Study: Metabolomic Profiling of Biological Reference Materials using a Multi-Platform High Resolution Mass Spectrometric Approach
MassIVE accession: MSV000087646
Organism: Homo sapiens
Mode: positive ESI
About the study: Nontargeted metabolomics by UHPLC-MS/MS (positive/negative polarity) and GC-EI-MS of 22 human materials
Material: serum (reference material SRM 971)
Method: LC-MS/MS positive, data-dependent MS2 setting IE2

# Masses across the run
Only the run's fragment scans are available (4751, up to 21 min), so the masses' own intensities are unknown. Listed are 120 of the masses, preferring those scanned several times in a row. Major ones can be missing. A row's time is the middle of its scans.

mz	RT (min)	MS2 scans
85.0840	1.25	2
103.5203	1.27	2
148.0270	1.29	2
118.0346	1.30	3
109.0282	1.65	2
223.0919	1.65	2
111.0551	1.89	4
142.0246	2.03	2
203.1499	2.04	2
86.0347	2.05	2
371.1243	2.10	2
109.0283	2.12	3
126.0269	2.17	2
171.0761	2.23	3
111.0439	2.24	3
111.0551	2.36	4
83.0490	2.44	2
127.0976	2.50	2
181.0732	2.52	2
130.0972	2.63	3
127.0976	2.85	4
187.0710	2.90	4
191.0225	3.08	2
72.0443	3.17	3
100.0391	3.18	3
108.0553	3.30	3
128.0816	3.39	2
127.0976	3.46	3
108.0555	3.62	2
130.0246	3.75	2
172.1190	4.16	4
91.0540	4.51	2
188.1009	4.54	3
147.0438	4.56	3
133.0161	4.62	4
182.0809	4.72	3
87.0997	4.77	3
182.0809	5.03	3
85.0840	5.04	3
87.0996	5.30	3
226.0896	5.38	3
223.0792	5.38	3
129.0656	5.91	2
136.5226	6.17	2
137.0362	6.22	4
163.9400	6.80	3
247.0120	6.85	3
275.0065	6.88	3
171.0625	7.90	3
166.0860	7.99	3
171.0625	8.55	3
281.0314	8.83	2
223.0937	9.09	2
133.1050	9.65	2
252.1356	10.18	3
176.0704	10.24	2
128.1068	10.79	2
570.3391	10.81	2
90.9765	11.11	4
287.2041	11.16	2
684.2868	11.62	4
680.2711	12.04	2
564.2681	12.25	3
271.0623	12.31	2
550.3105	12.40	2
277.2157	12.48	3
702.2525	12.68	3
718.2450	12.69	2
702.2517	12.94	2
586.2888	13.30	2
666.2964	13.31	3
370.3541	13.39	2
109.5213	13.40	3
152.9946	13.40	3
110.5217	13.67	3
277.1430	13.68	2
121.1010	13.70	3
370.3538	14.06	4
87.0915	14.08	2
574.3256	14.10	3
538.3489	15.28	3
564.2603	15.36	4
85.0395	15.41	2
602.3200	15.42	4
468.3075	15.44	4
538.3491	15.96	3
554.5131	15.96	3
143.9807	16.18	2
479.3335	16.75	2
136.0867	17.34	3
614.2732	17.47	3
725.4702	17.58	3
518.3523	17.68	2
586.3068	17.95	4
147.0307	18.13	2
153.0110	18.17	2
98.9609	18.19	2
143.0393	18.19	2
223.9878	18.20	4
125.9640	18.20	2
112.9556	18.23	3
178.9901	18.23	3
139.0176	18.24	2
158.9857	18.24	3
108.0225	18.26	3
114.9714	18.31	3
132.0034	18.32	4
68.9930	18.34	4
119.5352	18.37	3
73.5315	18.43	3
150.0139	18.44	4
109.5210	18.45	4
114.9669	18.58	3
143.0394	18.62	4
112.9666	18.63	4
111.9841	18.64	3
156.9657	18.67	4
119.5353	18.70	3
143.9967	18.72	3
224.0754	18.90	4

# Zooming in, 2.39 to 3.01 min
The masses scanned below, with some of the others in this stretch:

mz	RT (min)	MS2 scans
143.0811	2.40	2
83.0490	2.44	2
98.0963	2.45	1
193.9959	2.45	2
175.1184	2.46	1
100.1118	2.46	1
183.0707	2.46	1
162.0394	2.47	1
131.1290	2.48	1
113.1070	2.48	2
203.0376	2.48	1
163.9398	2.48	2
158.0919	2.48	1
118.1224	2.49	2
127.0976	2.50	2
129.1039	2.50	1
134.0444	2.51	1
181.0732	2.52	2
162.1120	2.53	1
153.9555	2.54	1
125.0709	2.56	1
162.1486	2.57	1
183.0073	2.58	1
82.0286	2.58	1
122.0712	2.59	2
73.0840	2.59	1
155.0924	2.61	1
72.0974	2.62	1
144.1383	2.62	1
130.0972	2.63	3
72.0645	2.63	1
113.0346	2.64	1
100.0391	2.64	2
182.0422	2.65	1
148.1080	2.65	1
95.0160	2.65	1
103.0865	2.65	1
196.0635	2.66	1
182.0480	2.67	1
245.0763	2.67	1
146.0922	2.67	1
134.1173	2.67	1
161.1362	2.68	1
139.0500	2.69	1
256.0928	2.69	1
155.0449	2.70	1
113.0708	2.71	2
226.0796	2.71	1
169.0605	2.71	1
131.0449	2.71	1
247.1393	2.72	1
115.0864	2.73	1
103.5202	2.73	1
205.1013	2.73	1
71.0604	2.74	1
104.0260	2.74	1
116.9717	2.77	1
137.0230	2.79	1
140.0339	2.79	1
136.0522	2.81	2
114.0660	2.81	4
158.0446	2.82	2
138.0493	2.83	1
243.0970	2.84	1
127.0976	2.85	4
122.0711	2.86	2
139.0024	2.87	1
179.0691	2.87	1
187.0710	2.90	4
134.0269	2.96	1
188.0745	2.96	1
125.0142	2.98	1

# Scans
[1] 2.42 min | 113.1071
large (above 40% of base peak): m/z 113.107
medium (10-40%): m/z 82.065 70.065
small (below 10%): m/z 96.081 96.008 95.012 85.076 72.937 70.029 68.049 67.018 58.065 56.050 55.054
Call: Ion C6H13N2+, likely [M+H]+ of C6H12N2; structure open. Estimated probability 0.97.
Assigned peaks:
113.107 C6H13N2+ (precursor)
96.081 C6H10N+ (loss of NH3)
85.076 C4H9N2+ (loss of C2H4)
82.065 C5H8N+ (loss of CH5N)
70.065 C4H8N+ (loss of C2H5N)
68.049 C4H6N+ (loss of C2H7N)
58.065 C3H8N+ (loss of C3H5N)
56.050 C3H6N+ (loss of C3H7N)
55.054 C4H7+ (loss of C2H6N2)

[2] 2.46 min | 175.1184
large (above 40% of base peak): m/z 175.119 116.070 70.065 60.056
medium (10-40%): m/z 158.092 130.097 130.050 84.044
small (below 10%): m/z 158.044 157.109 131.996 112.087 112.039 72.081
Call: Formula C6H14N4O2, ion [M+H]+. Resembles Arginine (N=C(N)NCCCC(N)C(=O)O) but not peak for peak; possibly an isomer.
Assigned peaks:
175.119 C6H15N4O2+ (precursor)
158.092 C6H12N3O2+ (loss of NH3)
157.109 C6H13N4O+ (loss of H2O)
130.097 C5H12N3O+ (loss of CH3NO)
116.070 C5H10NO2+ (loss of CH5N3)
112.087 C5H10N3+ (loss of CH5NO2)
72.081 C4H10N+ (loss of C2H5N3O2)
70.065 C4H8N+ (loss of C2H7N3O2)

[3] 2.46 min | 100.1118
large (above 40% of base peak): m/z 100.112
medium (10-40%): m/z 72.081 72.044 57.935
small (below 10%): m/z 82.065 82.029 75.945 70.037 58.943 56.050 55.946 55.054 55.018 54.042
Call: Ion C6H14N+, likely [M+H]+ of C6H13N; structure open.

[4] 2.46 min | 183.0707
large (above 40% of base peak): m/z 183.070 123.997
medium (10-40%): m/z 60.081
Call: Ion formula probably C6H14ClN2O2+. The selected precursor is its M+2 isotope peak.

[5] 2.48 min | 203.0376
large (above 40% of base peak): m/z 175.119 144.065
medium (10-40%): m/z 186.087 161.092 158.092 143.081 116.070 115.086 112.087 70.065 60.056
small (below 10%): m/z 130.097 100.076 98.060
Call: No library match. No formula scored well.

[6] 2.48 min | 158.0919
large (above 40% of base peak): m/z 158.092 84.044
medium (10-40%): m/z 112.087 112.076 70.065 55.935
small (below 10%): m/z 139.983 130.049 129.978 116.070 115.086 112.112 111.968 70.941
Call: Elutes with scan 2, and the two masses fit one molecule, C6H14N4O2, as [M+H]+ there and [M+H-NH3]+ here. The ion is then C6H12N3O2+.
Assigned peaks:
158.092 C6H12N3O2+ (precursor)
116.070 C5H10NO2+ (loss of CH2N2)
115.086 C5H11N2O+ (loss of HNCO)
112.087 C5H10N3+ (loss of CH2O2)
84.044 C4H6NO+ (loss of C2H6N2O)
70.065 C4H8N+ (loss of C2H4N2O2)

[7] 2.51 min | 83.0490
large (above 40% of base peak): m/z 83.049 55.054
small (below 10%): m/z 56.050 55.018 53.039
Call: The ion is C5H7O+. Estimated probability 1.00.
Assigned peaks:
83.049 C5H7O+ (precursor)
55.054 C4H7+ (loss of CO)
55.018 C3H3O+ (loss of C2H4)
53.039 C4H5+ (loss of CH2O)

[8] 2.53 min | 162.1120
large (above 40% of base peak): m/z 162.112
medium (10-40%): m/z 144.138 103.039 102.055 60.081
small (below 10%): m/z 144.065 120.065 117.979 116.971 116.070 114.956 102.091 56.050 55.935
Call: The ion is C7H16NO3+. Estimated probability 0.93.
Assigned peaks:
162.112 C7H16NO3+ (precursor)
120.065 C4H10NO3+ (loss of C3H6)
116.070 C5H10NO2+ (loss of C2H6O)
103.039 C4H7O3+ (loss of C3H9N)
102.091 C5H12NO+ (loss of C2H4O2)
102.055 C4H8NO2+ (loss of C3H8O)
60.081 C3H10N+ (loss of C4H6O3)
56.050 C3H6N+ (loss of C4H10O3)

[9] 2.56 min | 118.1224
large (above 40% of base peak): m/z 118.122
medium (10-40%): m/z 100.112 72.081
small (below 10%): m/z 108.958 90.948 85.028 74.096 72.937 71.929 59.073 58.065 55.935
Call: The ion is C6H16NO+. Estimated probability 1.00. Class: Organonitrogen compounds.
Assigned peaks:
118.122 C6H16NO+ (precursor)
100.112 C6H14N+ (loss of H2O)
74.096 C4H12N+ (loss of C2H4O)
72.081 C4H10N+ (loss of C2H6O)
58.065 C3H8N+ (loss of C3H8O)
Possible structures for C6H15NO [M+H]+ (probability):
N,N-Diethylethanolamine, CCN(CC)CCO 0.33
other 0.67

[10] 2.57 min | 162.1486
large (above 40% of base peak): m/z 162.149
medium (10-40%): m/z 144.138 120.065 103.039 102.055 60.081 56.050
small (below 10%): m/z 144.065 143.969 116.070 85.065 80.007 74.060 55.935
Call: Ion formula probably C8H20NO2+.

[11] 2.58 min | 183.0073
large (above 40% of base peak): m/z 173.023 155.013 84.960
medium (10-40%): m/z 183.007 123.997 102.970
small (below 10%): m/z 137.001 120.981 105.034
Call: Probably not a sample metabolite as such: calcium adduct ion, CaC5H7N2O3+. Estimated probability 0.79.

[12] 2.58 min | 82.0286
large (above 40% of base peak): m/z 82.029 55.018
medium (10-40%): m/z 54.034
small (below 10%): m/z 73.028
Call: The ion is C4H4NO+. Estimated probability 1.00.
Assigned peaks:
82.029 C4H4NO+ (precursor)
55.018 C3H3O+ (loss of HCN)
54.034 C3H4N+ (loss of CO)

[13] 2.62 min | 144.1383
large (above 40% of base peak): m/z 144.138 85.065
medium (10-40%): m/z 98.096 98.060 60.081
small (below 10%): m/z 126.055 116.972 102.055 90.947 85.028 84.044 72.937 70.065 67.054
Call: The ion is C8H18NO+. Estimated probability 1.00.
Assigned peaks:
144.138 C8H18NO+ (precursor)
98.096 C6H12N+ (loss of C2H6O)
85.065 C5H9O+ (loss of C3H9N)
70.065 C4H8N+ (loss of C4H10O)
67.054 C5H7+
60.081 C3H10N+ (loss of C5H8O)
Possible structures for C8H18NO [M]+ (probability):
trimethyl(5-oxopentyl)azanium, C[N+](C)(C)CCCCC=O 0.10
N,N,N-trimethyl-N-(4-oxopentyl)ammonium, CC(=O)CCC[N+](C)(C)C 0.06
CC(CC=O)C[N+](C)(C)C (in silico) 0.03
other 0.81

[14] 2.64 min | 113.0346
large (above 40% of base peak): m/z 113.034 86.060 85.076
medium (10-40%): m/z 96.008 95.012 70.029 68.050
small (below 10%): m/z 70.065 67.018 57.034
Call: Ion formula probably C4H5N2O2+. This scan alone may not settle the call.

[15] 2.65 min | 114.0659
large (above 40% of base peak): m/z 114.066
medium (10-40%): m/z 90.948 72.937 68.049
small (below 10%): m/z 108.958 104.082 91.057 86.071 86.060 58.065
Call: The ion is C4H8N3O+. This scan alone may not settle the call.

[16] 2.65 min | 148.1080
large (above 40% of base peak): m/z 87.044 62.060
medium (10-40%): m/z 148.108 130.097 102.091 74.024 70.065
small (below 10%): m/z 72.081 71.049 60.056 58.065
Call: Ion C5H14N3O2+, likely [M+H]+ of C5H13N3O2; structure open. Estimated probability 0.74.
Assigned peaks:
148.108 C5H14N3O2+ (precursor)
130.097 C5H12N3O+ (loss of H2O)
87.044 C4H7O2+ (loss of CH7N3)
74.024 C2H4NO2+ (loss of C3H10N2)
72.081 C4H10N+ (loss of CH4N2O2)
71.049 C4H7O+ (loss of CH7N3O)
70.065 C4H8N+ (loss of CH6N2O2)
62.060 C2H8NO+ (loss of C3H6N2O)
58.065 C3H8N+ (loss of C2H6N2O2)

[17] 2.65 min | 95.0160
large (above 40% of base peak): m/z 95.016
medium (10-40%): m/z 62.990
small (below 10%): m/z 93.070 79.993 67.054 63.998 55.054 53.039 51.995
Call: The ion is C2H7O2S+. Estimated probability 0.98. Class: Sulfonyls.
Assigned peaks:
95.016 C2H7O2S+ (precursor)
62.990 CH3OS+ (loss of CH4O)

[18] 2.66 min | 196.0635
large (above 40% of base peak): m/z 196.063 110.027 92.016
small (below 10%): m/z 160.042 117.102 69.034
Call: Ion C6H14NO4S+, likely [M+H]+ of C6H13NO4S; structure open. Estimated probability 0.91.
Assigned peaks:
196.063 C6H14NO4S+ (precursor)
160.042 C6H10NO2S+ (loss of 2 H2O)
110.027 C2H8NO2S+ (loss of C4H6O2)
92.016 C2H6NOS+ (loss of C4H8O3)
69.034 C4H5O+
Possible structures for C6H13NO4S [M+H]+ (probability):
CC(CC(=O)O)S(=O)(=O)CCN (in silico) 0.14
other 0.86

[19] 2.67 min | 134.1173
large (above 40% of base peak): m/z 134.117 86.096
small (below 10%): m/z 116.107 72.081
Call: The ion is C6H16NO2+. Estimated probability 1.00.
Assigned peaks:
134.117 C6H16NO2+ (precursor)
116.107 C6H14NO+ (loss of H2O)
86.096 C5H12N+ (loss of CH4O2)
72.081 C4H10N+ (loss of C2H6O2)

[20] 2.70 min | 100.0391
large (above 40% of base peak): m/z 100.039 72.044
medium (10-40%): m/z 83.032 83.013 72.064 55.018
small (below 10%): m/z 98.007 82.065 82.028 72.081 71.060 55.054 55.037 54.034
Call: Ion C4H6NO2+, likely [M+H]+ of C4H5NO2; structure open. Estimated probability 0.92.
Assigned peaks:
100.039 C4H6NO2+ (precursor)
83.013 C4H3O2+ (loss of NH3)
82.028 C4H4NO+ (loss of H2O)
72.044 C3H6NO+ (loss of CO)
55.018 C3H3O+ (loss of CH3NO)
54.034 C3H4N+ (loss of CH2O2)
Possible structures for C4H5NO2 [M+H]+ (probability):
Succinimide, O=C1CCC(=O)N1 0.32
5-iminooxolan-2-one, N=C1CCC(=O)O1 0.12
other 0.56

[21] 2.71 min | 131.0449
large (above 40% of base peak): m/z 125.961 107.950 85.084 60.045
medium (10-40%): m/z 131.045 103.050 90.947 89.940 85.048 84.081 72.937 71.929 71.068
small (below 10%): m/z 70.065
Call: Ion formula probably C4H7N2O3+. This ion alone may not settle the call. Some main peaks are unassigned, so the spectrum may be mixed.

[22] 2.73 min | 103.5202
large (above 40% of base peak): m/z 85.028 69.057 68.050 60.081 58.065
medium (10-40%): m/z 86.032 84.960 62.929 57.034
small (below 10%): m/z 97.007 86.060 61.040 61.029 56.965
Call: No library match. No formula scored well.

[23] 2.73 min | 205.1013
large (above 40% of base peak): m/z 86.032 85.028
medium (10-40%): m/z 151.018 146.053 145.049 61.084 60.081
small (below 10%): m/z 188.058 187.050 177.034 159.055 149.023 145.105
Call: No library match. No formula scored well. Small ions: 85.028 C4H5O2+, 60.081 C3H10N+.

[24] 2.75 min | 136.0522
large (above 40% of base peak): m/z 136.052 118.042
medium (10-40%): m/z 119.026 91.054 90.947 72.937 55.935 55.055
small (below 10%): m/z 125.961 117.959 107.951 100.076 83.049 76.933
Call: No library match. No formula scored well. Mass differences fit NH3 to 119.026, H2O to 118.042, HCl to 100.076. Small ions: 100.076 C5H10NO+, 91.054 C7H7+, 83.049 C5H7O+, 55.055 C4H7+.

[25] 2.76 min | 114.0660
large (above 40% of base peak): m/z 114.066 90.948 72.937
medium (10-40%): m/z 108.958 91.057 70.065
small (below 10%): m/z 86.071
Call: The ion is C4H8N3O+. This scan alone may not settle the call. Some main peaks are unassigned, so the spectrum may be mixed.

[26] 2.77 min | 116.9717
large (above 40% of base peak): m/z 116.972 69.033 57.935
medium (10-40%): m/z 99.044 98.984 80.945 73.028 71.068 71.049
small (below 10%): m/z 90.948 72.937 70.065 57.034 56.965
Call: Likely inorganic or metal-containing ion. This scan alone may not settle the call. Estimated probability 0.78.

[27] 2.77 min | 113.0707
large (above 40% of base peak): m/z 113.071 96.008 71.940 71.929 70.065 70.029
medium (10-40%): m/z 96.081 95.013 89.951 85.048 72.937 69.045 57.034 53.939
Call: The ion is C5H9N2O+.

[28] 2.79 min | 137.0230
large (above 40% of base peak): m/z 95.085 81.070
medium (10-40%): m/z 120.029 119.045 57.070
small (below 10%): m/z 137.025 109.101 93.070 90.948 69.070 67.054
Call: Ion formula probably C7H5O3+. May be an in-source fragment. Some main peaks are unassigned, so the spectrum may be mixed.

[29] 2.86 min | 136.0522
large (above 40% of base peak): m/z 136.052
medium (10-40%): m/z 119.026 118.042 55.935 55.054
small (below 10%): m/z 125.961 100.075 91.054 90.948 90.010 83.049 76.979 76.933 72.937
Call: Ion formula probably C5H11ClNO+. Estimated probability 0.66.
Assigned peaks:
136.052 C5H11ClNO+ (precursor)
119.026 C5H8ClO+ (loss of NH3)
118.042 C5H9ClN+ (loss of H2O)
100.075 C5H10NO+ (loss of HCl)
90.010 C3H5ClN+ (loss of C2H6O)
76.979 C2H2ClO+ (loss of C3H9N)
55.054 C4H7+ (loss of CH4ClNO)
Possible structures for C5H10ClNO [M+H]+ (probability):
5-aminopentanoyl chloride, NCCCCC(=O)Cl 0.15
5-amino-1-chloropentan-2-one, NCCCC(=O)CCl 0.08
2-aminopentanoyl chloride, CCCC(N)C(=O)Cl 0.04
other 0.73

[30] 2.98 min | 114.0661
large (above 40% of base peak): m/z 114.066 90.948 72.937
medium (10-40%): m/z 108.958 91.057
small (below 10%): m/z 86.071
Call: The ion is C4H8N3O+. This scan alone may not settle the call. Some main peaks are unassigned, so the spectrum may be mixed.

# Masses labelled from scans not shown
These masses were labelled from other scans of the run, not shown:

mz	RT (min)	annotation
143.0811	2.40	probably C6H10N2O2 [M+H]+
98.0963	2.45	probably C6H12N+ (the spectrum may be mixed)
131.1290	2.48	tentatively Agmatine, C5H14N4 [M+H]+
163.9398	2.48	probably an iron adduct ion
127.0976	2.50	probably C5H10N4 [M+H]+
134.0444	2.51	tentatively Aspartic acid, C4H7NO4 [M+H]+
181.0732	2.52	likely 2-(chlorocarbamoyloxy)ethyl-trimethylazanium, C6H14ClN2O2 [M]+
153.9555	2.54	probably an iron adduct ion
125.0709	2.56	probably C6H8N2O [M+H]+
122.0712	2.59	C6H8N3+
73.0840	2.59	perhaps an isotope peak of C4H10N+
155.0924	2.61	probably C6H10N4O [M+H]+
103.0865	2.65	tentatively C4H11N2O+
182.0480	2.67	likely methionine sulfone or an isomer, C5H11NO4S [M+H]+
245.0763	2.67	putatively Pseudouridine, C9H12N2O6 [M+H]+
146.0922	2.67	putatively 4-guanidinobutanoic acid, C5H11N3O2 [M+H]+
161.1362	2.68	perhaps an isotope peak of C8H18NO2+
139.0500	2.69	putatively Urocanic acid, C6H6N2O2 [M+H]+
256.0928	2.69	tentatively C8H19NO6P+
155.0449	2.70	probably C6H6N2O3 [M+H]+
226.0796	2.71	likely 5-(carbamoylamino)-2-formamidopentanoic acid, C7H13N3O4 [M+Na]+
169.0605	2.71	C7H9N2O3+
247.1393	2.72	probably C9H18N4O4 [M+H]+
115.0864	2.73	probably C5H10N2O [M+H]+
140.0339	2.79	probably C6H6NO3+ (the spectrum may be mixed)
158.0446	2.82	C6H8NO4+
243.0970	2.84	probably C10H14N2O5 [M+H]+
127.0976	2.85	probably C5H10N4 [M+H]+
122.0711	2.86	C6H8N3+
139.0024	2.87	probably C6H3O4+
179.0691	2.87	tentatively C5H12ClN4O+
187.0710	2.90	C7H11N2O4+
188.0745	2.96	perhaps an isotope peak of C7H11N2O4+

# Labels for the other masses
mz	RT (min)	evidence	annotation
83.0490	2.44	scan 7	C5H7O+
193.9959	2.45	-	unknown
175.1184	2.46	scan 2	tentatively Arginine or an isomer, C6H14N4O2 [M+H]+
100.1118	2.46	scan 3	probably C6H13N [M+H]+
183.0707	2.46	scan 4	perhaps an isotope peak of C6H14ClN2O2+
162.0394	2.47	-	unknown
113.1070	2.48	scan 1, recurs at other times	probably C6H12N2 [M+H]+ (perhaps background, or a peak's tail)
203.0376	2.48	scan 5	unknown
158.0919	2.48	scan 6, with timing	probably [M+H-NH3]+ of the molecule that gives 175.1184 (tentatively Arginine or an isomer)
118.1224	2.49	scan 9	C6H16NO+
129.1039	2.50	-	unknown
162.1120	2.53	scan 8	C7H16NO3+
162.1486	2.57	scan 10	tentatively C8H20NO2+
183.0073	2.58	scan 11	probably a calcium adduct ion
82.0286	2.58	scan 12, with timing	probably [M+H-H2O]+ of the molecule that gives 100.0391 (C4H5NO2)
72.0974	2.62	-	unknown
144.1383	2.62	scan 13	C8H18NO+
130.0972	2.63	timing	probably [M+H-H2O]+ of the molecule that gives 148.1080 (C5H13N3O2)
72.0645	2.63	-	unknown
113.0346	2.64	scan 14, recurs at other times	tentatively C4H5N2O2+ (perhaps background, or a peak's tail)
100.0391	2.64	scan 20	probably C4H5NO2 [M+H]+
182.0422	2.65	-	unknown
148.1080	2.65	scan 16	probably C5H13N3O2 [M+H]+
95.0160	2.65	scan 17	C2H7O2S+
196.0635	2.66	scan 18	probably C6H13NO4S [M+H]+
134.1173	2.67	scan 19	C6H16NO2+
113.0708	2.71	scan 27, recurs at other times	probably C5H9N2O+ (perhaps background, or a peak's tail)
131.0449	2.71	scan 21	tentatively C4H7N2O3+ (the spectrum may be mixed)
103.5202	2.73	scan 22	unknown
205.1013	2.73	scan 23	unknown
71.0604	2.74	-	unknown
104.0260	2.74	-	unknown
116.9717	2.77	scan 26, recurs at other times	probably an inorganic or metal-containing ion (perhaps background, or a peak's tail)
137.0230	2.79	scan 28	tentatively C7H5O3+ (the spectrum may be mixed)
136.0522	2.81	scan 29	tentatively C5H11ClNO+
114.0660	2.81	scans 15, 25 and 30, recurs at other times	probably C4H8N3O+ (perhaps background, or a peak's tail)
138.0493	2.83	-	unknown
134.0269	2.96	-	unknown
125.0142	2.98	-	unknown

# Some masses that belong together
- At 2.46 min, 2 masses probably come from one molecule, tentatively Arginine or an isomer (C6H14N4O2): 175.1184 [M+H]+ and 158.0919 [M+H-NH3]+.
- At 2.64 min, 2 masses probably come from one molecule, C4H5NO2: 100.0391 [M+H]+ and 82.0286 [M+H-H2O]+.
- At 2.65 min, 2 masses probably come from one molecule, C5H13N3O2: 148.1080 [M+H]+ and 130.0972 [M+H-H2O]+.